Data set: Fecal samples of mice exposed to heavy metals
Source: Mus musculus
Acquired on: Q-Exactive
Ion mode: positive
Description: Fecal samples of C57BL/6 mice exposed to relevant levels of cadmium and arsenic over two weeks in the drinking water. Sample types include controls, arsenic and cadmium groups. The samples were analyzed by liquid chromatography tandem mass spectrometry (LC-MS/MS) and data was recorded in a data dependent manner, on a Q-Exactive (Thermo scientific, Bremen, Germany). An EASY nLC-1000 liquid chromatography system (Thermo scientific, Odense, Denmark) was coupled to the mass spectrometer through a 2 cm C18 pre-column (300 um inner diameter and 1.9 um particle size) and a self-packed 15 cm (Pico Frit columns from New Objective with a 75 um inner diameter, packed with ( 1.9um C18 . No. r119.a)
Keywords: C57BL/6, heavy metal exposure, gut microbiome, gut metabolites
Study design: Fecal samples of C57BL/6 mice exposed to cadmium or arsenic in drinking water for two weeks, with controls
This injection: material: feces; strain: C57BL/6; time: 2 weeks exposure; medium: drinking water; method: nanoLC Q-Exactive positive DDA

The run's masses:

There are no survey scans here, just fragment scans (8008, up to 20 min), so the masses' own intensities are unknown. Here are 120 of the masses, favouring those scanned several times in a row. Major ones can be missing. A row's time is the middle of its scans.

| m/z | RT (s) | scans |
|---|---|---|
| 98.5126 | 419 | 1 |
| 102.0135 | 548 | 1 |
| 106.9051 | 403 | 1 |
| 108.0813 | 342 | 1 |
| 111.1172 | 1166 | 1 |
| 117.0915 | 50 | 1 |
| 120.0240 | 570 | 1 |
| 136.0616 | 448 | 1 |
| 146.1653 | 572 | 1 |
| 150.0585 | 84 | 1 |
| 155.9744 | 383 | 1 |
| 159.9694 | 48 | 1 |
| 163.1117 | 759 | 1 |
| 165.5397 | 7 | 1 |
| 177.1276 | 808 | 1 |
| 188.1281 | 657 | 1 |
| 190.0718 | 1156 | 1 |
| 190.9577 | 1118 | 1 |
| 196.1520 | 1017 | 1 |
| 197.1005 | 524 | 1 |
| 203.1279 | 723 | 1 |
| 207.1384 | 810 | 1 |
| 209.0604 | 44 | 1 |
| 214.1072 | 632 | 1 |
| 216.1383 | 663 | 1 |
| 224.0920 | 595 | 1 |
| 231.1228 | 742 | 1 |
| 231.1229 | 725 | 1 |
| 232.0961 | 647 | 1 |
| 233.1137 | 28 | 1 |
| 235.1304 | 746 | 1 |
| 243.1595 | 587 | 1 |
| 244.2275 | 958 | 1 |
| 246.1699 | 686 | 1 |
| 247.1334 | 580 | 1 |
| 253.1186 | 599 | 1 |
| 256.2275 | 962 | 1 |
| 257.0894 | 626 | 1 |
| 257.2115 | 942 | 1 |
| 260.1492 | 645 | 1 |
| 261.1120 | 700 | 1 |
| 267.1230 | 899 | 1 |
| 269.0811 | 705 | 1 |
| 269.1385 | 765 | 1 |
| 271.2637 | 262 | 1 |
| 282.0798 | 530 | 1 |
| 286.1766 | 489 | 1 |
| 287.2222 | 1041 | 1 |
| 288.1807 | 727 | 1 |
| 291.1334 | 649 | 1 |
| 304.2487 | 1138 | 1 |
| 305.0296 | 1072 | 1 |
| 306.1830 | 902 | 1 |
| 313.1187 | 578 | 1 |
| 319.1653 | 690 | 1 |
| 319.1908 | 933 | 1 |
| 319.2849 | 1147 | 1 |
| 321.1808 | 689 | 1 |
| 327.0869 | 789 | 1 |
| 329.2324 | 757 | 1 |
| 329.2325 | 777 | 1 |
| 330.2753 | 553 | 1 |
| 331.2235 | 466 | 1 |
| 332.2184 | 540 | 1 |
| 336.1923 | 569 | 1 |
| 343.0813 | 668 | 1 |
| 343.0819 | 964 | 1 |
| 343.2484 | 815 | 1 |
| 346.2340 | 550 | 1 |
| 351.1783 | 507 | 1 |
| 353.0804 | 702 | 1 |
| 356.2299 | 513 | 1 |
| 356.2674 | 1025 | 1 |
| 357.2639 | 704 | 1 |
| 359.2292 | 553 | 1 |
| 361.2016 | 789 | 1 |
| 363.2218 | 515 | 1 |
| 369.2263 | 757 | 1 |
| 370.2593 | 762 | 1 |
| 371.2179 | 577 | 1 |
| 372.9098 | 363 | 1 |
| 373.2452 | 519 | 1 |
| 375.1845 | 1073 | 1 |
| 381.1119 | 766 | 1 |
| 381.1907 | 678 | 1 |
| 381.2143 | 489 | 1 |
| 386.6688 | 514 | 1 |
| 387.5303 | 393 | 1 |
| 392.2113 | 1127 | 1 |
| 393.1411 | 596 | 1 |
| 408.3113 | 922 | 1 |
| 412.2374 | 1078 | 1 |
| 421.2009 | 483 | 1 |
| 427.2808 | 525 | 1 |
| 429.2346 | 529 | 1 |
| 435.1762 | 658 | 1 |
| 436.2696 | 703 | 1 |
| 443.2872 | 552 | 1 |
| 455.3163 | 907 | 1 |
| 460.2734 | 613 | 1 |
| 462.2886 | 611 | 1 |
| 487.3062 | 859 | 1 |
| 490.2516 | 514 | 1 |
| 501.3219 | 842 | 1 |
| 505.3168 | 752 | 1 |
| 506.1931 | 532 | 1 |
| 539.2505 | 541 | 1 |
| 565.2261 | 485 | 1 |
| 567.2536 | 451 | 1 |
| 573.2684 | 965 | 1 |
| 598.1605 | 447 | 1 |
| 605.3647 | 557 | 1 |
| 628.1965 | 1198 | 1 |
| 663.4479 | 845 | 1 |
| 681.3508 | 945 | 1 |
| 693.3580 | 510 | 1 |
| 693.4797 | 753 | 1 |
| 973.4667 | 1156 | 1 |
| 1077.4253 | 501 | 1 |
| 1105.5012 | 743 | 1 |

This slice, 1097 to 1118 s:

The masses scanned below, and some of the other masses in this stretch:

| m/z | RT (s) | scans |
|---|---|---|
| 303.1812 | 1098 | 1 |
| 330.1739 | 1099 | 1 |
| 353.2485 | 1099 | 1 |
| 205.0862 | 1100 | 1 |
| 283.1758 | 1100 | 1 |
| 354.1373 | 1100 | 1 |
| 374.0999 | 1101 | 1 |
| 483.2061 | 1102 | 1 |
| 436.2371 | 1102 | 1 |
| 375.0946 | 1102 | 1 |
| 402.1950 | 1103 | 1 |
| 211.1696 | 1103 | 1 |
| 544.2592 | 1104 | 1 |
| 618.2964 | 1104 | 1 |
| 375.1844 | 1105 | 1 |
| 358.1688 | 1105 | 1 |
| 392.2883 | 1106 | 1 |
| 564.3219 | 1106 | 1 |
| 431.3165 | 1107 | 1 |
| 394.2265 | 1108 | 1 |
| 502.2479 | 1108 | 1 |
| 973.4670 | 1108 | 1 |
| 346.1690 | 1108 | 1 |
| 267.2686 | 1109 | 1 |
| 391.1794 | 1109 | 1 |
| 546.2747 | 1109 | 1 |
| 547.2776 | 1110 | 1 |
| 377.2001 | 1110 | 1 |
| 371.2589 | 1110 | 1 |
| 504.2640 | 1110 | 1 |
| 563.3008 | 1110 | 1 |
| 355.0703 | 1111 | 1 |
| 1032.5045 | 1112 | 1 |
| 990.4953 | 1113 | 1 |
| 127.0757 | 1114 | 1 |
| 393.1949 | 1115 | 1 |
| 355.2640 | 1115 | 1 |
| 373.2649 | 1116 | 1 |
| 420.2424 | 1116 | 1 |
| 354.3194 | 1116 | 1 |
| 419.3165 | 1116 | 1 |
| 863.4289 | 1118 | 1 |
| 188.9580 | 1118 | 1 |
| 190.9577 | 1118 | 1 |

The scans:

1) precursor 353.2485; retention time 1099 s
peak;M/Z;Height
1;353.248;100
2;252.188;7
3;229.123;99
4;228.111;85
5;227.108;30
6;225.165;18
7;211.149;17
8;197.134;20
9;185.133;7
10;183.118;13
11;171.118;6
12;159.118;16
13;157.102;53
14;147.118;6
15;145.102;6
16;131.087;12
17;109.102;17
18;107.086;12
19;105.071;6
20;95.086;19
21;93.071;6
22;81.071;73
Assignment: Likely formula C24H36O4 ([M+H-2H2O]+, ion C24H33O2+). Likely class: Steroids and steroid derivatives.
Assigned peaks:
- m/z 81.071 C6H9+
- m/z 93.071 C7H9+
- m/z 95.086 C7H11+
- m/z 105.071 C8H9+
- m/z 107.086 C8H11+
- m/z 109.102 C8H13+
- m/z 131.087 C10H11+
- m/z 145.102 C11H13+
- m/z 147.118 C11H15+
- m/z 157.102 C12H13+
- m/z 159.118 C12H15+
- m/z 171.118 C13H15+
- m/z 183.118 C14H15+
- m/z 185.133 C14H17+
- m/z 197.134 C15H17+
- m/z 211.149 C16H19+
- m/z 225.165 C17H21+
- m/z 227.108 C15H15O2+
- m/z 229.123 C15H17O2+
- m/z 353.248 C24H33O2+ precursor

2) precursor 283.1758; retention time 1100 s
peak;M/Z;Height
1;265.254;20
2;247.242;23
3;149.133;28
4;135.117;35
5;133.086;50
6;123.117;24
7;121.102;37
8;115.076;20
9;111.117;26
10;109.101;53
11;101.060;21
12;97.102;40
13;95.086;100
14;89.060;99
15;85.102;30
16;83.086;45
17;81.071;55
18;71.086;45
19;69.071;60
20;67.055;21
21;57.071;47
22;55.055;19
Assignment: Likely formula C12H26O7 ([M+H]+, ion C12H27O7+).
Assigned peaks:
- m/z 55.055 C4H7+
- m/z 57.071 C4H9+
- m/z 67.055 C5H7+
- m/z 69.071 C5H9+
- m/z 71.086 C5H11+
- m/z 81.071 C6H9+
- m/z 83.086 C6H11+
- m/z 85.102 C6H13+
- m/z 89.060 C4H9O2+
- m/z 95.086 C7H11+
- m/z 97.102 C7H13+
- m/z 101.060 C5H9O2+
- m/z 109.101 C8H13+
- m/z 111.117 C8H15+
- m/z 115.076 C6H11O2+
- m/z 121.102 C9H13+
- m/z 123.117 C9H15+
- m/z 133.086 C6H13O3+
- m/z 135.117 C10H15+
- m/z 149.133 C11H17+
Chance of each structure for C12H26O7 [M+H]+:
- 0.29 Hexaethylene glycol, OCCOCCOCCOCCOCCOCCO
- 0.71 other

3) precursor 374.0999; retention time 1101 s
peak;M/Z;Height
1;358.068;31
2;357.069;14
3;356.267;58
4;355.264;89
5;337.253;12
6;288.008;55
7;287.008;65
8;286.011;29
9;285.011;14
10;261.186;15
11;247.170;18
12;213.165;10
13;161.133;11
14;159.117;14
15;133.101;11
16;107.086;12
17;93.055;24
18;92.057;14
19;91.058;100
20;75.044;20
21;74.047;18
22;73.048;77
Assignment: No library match. No formula scored well. Low-mass fragments fit 161.133 C12H17+, 159.117 C12H15+, 133.101 C10H13+, 107.086 C8H11+, 93.055 C3H9O3+, 75.044 C3H7O2+.

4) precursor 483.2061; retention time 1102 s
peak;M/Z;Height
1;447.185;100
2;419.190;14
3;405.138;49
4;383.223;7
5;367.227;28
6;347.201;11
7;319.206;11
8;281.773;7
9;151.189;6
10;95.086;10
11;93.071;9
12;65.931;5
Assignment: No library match. No formula scored well. Low-mass fragments fit 95.086 C7H11+, 93.071 C7H9+.

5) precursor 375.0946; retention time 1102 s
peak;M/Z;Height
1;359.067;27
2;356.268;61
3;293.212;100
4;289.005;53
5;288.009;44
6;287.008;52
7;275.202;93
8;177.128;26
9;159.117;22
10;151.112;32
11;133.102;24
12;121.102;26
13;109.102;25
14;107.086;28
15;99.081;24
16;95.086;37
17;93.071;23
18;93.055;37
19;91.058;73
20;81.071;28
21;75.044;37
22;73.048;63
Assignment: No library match. No formula scored well. Low-mass fragments fit 159.117 C12H15+, 133.102 C10H13+, 121.102 C9H13+, 109.102 C8H13+, 107.086 C8H11+, 99.081 C6H11O+, 95.086 C7H11+, 93.071 C7H9+, 93.055 C3H9O3+, 81.071 C6H9+, 75.044 C3H7O2+.

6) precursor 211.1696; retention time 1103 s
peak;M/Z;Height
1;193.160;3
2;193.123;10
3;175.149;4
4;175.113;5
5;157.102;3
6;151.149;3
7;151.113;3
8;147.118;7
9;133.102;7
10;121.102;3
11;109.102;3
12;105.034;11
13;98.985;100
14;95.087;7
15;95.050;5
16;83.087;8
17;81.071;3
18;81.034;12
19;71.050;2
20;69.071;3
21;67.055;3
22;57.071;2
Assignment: Ion formula C13H23O2+; adduct and structure open. Much of the strong signal is not assigned to this ion.

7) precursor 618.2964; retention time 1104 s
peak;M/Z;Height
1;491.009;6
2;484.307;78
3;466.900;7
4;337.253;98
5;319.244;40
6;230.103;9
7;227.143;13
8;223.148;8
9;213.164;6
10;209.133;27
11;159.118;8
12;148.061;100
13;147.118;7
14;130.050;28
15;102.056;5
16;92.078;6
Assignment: Likely formula C29H47NO11S ([M+H]+, ion C29H48NO11S+). Likely class: Steroids and steroid derivatives.
Assigned peaks:
- m/z 102.056 C4H8NO2+
- m/z 130.050 C5H8NO3+
- m/z 147.118 C11H15+
- m/z 148.061 C5H10NO4+
- m/z 159.118 C12H15+
- m/z 209.133 C16H17+
- m/z 227.143 C16H19O+
- m/z 230.103 C10H16NO5+
- m/z 319.244 C24H31+
- m/z 337.253 C24H33O+

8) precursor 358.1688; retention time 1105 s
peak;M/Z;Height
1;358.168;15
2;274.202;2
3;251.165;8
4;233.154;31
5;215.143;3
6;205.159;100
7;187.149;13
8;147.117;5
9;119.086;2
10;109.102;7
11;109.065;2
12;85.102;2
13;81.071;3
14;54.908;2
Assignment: Ion formula C17H28NO5S+; adduct and structure open.
Assigned peaks:
- m/z 109.102 C8H13+
- m/z 147.117 C11H15+
- m/z 187.149 C14H19+
- m/z 205.159 C14H21O+
- m/z 233.154 C15H21O2+
- m/z 251.165 C15H23O3+
- m/z 358.168 C17H28NO5S+ precursor

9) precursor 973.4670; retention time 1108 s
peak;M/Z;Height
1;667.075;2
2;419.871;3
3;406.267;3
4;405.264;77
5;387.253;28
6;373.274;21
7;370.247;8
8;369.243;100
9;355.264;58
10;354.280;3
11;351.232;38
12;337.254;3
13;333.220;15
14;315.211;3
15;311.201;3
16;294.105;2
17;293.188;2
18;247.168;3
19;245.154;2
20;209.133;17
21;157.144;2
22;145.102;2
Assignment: Likely formula C24H38O8S ([2M+H]+, ion C48H77O16S2+). Another ion of the same compound would help confirm this.
Assigned peaks:
- m/z 209.133 C16H17+
- m/z 355.264 C24H35O2+
- m/z 369.243 C24H33O3+
- m/z 373.274 C24H37O3+
- m/z 387.253 C24H35O4+

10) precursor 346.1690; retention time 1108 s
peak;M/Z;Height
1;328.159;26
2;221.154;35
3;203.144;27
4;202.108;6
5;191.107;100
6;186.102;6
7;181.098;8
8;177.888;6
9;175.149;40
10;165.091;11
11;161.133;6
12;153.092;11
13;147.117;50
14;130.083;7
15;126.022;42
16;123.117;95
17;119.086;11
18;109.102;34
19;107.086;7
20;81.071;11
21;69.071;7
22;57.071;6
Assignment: Likely formula C16H27NO5S ([M+H]+, ion C16H28NO5S+).
Assigned peaks:
- m/z 57.071 C4H9+
- m/z 69.071 C5H9+
- m/z 81.071 C6H9+
- m/z 107.086 C8H11+
- m/z 109.102 C8H13+
- m/z 119.086 C9H11+
- m/z 123.117 C9H15+
- m/z 126.022 C2H8NO3S+
- m/z 147.117 C11H15+
- m/z 153.092 C9H13O2+
- m/z 161.133 C12H17+
- m/z 165.091 C10H13O2+
- m/z 175.149 C13H19+
- m/z 191.107 C12H15O2+
- m/z 202.108 C9H16NO4+
- m/z 203.144 C14H19O+
- m/z 221.154 C14H21O2+
- m/z 328.159 C16H26NO4S+ (H2O lost)

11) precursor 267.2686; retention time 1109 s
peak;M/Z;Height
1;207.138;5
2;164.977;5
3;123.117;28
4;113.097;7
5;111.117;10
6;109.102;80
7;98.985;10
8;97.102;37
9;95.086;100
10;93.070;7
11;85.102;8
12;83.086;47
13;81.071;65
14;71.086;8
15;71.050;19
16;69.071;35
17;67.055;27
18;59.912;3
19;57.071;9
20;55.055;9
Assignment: A weak lead: FOH 18:2, C18H34O, [M+H]+.
Assigned peaks:
- m/z 55.055 C4H7+
- m/z 57.071 C4H9+
- m/z 67.055 C5H7+
- m/z 69.071 C5H9+
- m/z 71.050 C4H7O+
- m/z 71.086 C5H11+
- m/z 81.071 C6H9+
- m/z 83.086 C6H11+
- m/z 85.102 C6H13+
- m/z 93.070 C7H9+
- m/z 95.086 C7H11+
- m/z 97.102 C7H13+
- m/z 109.102 C8H13+
- m/z 111.117 C8H15+
- m/z 113.097 C7H13O+
- m/z 123.117 C9H15+

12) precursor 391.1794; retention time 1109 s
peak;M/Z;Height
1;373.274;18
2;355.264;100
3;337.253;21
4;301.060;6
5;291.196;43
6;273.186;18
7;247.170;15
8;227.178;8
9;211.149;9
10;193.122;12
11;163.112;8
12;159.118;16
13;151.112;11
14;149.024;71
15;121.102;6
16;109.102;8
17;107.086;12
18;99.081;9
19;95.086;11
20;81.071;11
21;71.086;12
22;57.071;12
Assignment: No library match. No formula scored well. Low-mass fragments fit 163.112 C11H15O+, 159.118 C12H15+, 121.102 C9H13+, 109.102 C8H13+, 107.086 C8H11+, 99.081 C6H11O+, 95.086 C7H11+, 81.071 C6H9+, 71.086 C5H11+, 57.071 C4H9+.

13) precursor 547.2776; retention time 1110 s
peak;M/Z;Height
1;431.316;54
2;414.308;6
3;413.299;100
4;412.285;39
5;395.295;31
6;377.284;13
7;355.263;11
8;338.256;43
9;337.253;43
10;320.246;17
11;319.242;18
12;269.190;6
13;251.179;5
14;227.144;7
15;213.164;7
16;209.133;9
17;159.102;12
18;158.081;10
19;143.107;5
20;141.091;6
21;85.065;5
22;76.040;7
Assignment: Tentatively Cholane glycine derivative, CC(CCC(=O)NCC(=O)O)C1CCC2C3C(O)CC4CC(O)CCC4(C)C3CC(OS(=O)(=O)O)C12C or a related isomer (C26H43NO9S, [M+H]+). What was isolated is the M+1 isotope of that ion.

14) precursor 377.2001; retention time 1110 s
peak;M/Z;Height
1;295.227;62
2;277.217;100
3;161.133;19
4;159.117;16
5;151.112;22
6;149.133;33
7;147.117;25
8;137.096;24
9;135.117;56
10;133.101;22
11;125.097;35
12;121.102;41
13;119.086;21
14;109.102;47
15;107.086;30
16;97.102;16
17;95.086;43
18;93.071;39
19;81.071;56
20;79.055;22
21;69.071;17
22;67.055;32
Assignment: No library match. No formula scored well. Low-mass fragments fit 161.133 C12H17+, 159.117 C12H15+, 149.133 C11H17+, 147.117 C11H15+, 135.117 C10H15+, 133.101 C10H13+, 125.097 C8H13O+, 121.102 C9H13+, 119.086 C9H11+, 109.102 C8H13+, 107.086 C8H11+, 97.102 C7H13+, 95.086 C7H11+, 93.071 C7H9+, 81.071 C6H9+, 79.055 C6H7+, 69.071 C5H9+, 67.055 C5H7+.

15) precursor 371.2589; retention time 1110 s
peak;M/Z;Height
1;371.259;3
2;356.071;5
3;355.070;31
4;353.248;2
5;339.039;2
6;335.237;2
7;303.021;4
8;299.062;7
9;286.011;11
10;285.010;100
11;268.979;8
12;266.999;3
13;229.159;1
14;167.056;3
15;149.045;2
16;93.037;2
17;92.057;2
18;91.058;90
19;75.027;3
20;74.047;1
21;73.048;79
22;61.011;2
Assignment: Reads as siloxane background ion.

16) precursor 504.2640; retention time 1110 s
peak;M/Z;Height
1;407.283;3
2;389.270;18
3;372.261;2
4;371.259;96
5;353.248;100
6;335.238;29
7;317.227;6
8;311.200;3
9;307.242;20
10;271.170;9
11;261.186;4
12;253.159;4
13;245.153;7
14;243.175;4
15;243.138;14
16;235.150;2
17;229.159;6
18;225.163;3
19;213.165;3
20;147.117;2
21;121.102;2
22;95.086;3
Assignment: Likely formula C24H38O8S ([M+NH4]+, ion C24H42NO8S+).

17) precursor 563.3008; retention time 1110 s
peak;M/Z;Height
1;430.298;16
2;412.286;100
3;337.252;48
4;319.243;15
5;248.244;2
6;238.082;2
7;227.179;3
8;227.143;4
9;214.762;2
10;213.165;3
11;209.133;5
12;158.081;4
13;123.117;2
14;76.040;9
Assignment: Tentatively CC(CCC(=O)NCC(=O)O)C1CCC2C3C(O)CC4CC(OS(=O)(=O)O)CCC4(C)C3CC(O)C12C or a related isomer (C26H43NO9S, [M+NH4]+).
Assigned peaks:
- m/z 76.040 C2H6NO2+
- m/z 158.081 C7H12NO3+
- m/z 337.252 C16H37N2O3S+
- m/z 412.286 C23H40O6+•
Chance of each structure for C26H43NO9S [M+NH4]+:
- 0.13 CC(CCC(=O)NCC(=O)O)C1CCC2C3C(O)CC4CC(OS(=O)(=O)O)CCC4(C)C3CC(O)C12C
- 0.08 CC(CCC(=O)NCC(=O)O)C1CCC2C3C(OS(=O)(=O)O)CC4CC(O)CCC4(C)C3CC(O)C12C
- 0.79 other

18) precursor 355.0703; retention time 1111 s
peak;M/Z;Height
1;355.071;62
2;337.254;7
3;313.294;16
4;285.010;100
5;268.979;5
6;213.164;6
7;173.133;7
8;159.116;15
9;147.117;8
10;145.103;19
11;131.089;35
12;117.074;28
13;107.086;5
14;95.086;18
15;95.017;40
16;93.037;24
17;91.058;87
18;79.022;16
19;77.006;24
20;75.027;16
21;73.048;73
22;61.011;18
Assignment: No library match. No formula scored well. Low-mass fragments fit 147.117 C11H15+, 145.103 C11H13+, 107.086 C8H11+, 95.086 C7H11+.

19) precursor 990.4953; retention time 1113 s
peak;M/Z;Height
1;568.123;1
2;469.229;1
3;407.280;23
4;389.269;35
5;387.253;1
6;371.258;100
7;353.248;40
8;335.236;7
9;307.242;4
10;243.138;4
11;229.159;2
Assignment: Likely formula C24H38O8S ([2M+NH4]+, ion C48H80NO16S2+). Another ion of the same compound would help confirm this.
Assigned peaks:
- m/z 243.138 C16H19O2+
- m/z 353.248 C24H33O2+
- m/z 371.258 C24H35O3+
- m/z 389.269 C24H37O4+

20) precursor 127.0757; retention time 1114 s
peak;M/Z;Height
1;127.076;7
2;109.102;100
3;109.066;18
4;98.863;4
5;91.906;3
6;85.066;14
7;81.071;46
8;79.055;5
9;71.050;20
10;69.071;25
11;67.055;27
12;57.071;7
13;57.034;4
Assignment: Likely formula C7H10O2 ([M+H]+, ion C7H11O2+).
Assigned peaks:
- m/z 57.071 C4H9+ (C3H2O2 lost)
- m/z 67.055 C5H7+ (C2H4O2 lost)
- m/z 69.071 C5H9+ (C2H2O2 lost)
- m/z 71.050 C4H7O+ (C3H4O lost)
- m/z 79.055 C6H7+ (CH4O2 lost)
- m/z 81.071 C6H9+ (CH2O2 lost)
- m/z 85.066 C5H9O+ (C2H2O lost)
- m/z 109.066 C7H9O+ (H2O lost)
- m/z 127.076 C7H11O2+ precursor
Chance of each structure for C7H10O2 [M+H]+:
- 0.04 2-oxohept-3-enal, CCCC=CC(=O)C=O
- 0.03 5-[(E)-prop-1-enyl]oxolan-2-one, CC=CC1CCC(=O)O1
- 0.03 6-hydroxy-2-methylhexa-2,4-dienal, CC(C=O)=CC=CCO
- 0.90 other

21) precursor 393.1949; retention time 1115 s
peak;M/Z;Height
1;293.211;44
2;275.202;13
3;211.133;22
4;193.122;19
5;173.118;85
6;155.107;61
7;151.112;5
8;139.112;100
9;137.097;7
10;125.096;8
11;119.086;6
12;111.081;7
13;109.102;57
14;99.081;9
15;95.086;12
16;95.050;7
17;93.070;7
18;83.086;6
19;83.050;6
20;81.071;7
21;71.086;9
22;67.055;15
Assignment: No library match. Candidate ion formulas, none certain: C18H33O7S+, score 0.18. Low-mass fragments fit 151.112 C10H15O+, 137.097 C9H13O+, 125.096 C8H13O+, 119.086 C9H11+, 111.081 C7H11O+, 109.102 C8H13+, 99.081 C6H11O+, 95.086 C7H11+, 95.050 C6H7O+, 93.070 C7H9+, 83.086 C6H11+, 83.050 C5H7O+, 81.071 C6H9+, 71.086 C5H11+, 67.055 C5H7+.

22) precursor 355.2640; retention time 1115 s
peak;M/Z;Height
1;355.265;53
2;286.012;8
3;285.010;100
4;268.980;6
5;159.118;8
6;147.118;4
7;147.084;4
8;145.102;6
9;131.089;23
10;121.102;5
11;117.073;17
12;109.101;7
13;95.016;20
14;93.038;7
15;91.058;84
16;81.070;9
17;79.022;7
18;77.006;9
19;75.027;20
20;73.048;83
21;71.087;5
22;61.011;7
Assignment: Probably not a sample metabolite as such: aluminium adduct ion, AlC17H39NO3Na+.

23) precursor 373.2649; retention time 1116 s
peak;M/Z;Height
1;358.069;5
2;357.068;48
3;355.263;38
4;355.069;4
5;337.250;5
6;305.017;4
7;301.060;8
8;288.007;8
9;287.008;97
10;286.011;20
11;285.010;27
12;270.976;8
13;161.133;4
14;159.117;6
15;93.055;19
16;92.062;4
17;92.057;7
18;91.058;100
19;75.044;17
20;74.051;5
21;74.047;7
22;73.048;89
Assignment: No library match. No formula scored well. Low-mass fragments fit 159.117 C12H15+, 93.055 C3H9O3+, 75.044 C3H7O2+.

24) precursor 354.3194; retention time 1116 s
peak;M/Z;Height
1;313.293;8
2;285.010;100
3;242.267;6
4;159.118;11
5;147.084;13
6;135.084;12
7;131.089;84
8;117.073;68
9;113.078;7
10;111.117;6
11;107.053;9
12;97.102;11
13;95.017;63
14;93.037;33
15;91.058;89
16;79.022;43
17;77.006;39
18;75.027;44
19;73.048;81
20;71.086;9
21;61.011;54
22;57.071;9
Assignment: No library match. No formula scored well. Low-mass fragments fit 111.117 C8H15+, 97.102 C7H13+, 71.086 C5H11+, 57.071 C4H9+.

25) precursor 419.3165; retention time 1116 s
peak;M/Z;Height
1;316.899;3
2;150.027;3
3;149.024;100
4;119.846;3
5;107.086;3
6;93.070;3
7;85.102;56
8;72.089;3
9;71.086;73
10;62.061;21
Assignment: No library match. No formula scored well. Low-mass fragments fit 85.102 C6H13+, 71.086 C5H11+, 62.061 C2H8NO+.

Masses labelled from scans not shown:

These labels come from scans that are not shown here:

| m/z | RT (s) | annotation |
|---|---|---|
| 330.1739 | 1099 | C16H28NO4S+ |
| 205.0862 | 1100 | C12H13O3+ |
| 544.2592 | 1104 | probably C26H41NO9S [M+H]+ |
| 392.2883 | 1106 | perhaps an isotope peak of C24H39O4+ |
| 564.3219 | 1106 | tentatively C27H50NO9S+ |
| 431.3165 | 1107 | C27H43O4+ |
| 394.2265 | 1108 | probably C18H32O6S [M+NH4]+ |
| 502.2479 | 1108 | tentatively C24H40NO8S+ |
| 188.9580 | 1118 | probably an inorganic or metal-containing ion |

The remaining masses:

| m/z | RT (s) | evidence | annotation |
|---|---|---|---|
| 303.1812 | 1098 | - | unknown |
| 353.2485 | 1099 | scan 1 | probably C24H36O4 [M+H-2H2O]+ |
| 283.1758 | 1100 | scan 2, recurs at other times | probably C12H26O7 [M+H]+ (perhaps background, or a peak's tail) |
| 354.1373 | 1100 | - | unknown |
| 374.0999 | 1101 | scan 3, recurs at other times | unknown (perhaps background, or a peak's tail) |
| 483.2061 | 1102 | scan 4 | unknown |
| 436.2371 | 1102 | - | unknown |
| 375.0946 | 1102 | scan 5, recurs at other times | unknown (perhaps background, or a peak's tail) |
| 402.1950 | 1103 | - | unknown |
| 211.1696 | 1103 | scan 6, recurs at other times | probably C13H23O2+ (the spectrum may be mixed) (perhaps background, or a peak's tail) |
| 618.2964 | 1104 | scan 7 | probably C29H47NO11S [M+H]+ |
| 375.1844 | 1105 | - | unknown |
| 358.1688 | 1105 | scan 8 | C17H28NO5S+ |
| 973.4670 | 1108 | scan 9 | probably C24H38O8S [2M+H]+ |
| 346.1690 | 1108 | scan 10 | probably C16H27NO5S [M+H]+ |
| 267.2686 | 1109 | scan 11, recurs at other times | tentatively FOH 18:2, C18H34O [M+H]+ (perhaps background, or a peak's tail) |
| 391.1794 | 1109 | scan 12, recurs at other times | unknown (perhaps background, or a peak's tail) |
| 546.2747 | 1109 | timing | probably [M+H]+ of the molecule that gives 563.3008 (C26H43NO9S) |
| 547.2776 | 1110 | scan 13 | perhaps an isotope peak of C26H44NO9S+ |
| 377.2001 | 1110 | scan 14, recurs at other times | unknown (perhaps background, or a peak's tail) |
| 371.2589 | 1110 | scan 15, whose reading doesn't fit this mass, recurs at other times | unknown (perhaps background, or a peak's tail) |
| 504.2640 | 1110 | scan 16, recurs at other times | probably C24H38O8S [M+NH4]+ (perhaps background, or a peak's tail) |
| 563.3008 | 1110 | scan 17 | tentatively CC(CCC(=O)NCC(=O)O)C1CCC2C3C(O)CC4CC(OS(=O)(=O)O)CCC4(C)C3CC(O)C12C or an isomer, C26H43NO9S [M+NH4]+ |
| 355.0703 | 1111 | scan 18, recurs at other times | unknown (perhaps background, or a peak's tail) |
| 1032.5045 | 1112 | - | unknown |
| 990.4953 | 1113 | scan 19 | probably C24H38O8S [2M+NH4]+ |
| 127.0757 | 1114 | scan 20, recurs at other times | probably C7H10O2 [M+H]+ (perhaps background, or a peak's tail) |
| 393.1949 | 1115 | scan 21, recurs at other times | unknown (perhaps background, or a peak's tail) |
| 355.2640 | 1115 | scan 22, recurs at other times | probably an aluminium adduct ion (perhaps background, or a peak's tail) |
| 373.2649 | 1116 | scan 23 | unknown |
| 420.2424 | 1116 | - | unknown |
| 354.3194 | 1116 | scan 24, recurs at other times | unknown (perhaps background, or a peak's tail) |
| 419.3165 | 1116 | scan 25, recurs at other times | unknown (perhaps background, or a peak's tail) |
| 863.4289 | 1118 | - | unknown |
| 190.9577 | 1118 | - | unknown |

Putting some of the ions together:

- At 1110 s, 2 masses probably come from one molecule, tentatively CC(CCC(=O)NCC(=O)O)C1CCC2C3C(O)CC4CC(OS(=O)(=O)O)CCC4(C)C3CC(O)C12C or an isomer (C26H43NO9S): 563.3008 [M+NH4]+ and 546.2747 [M+H]+.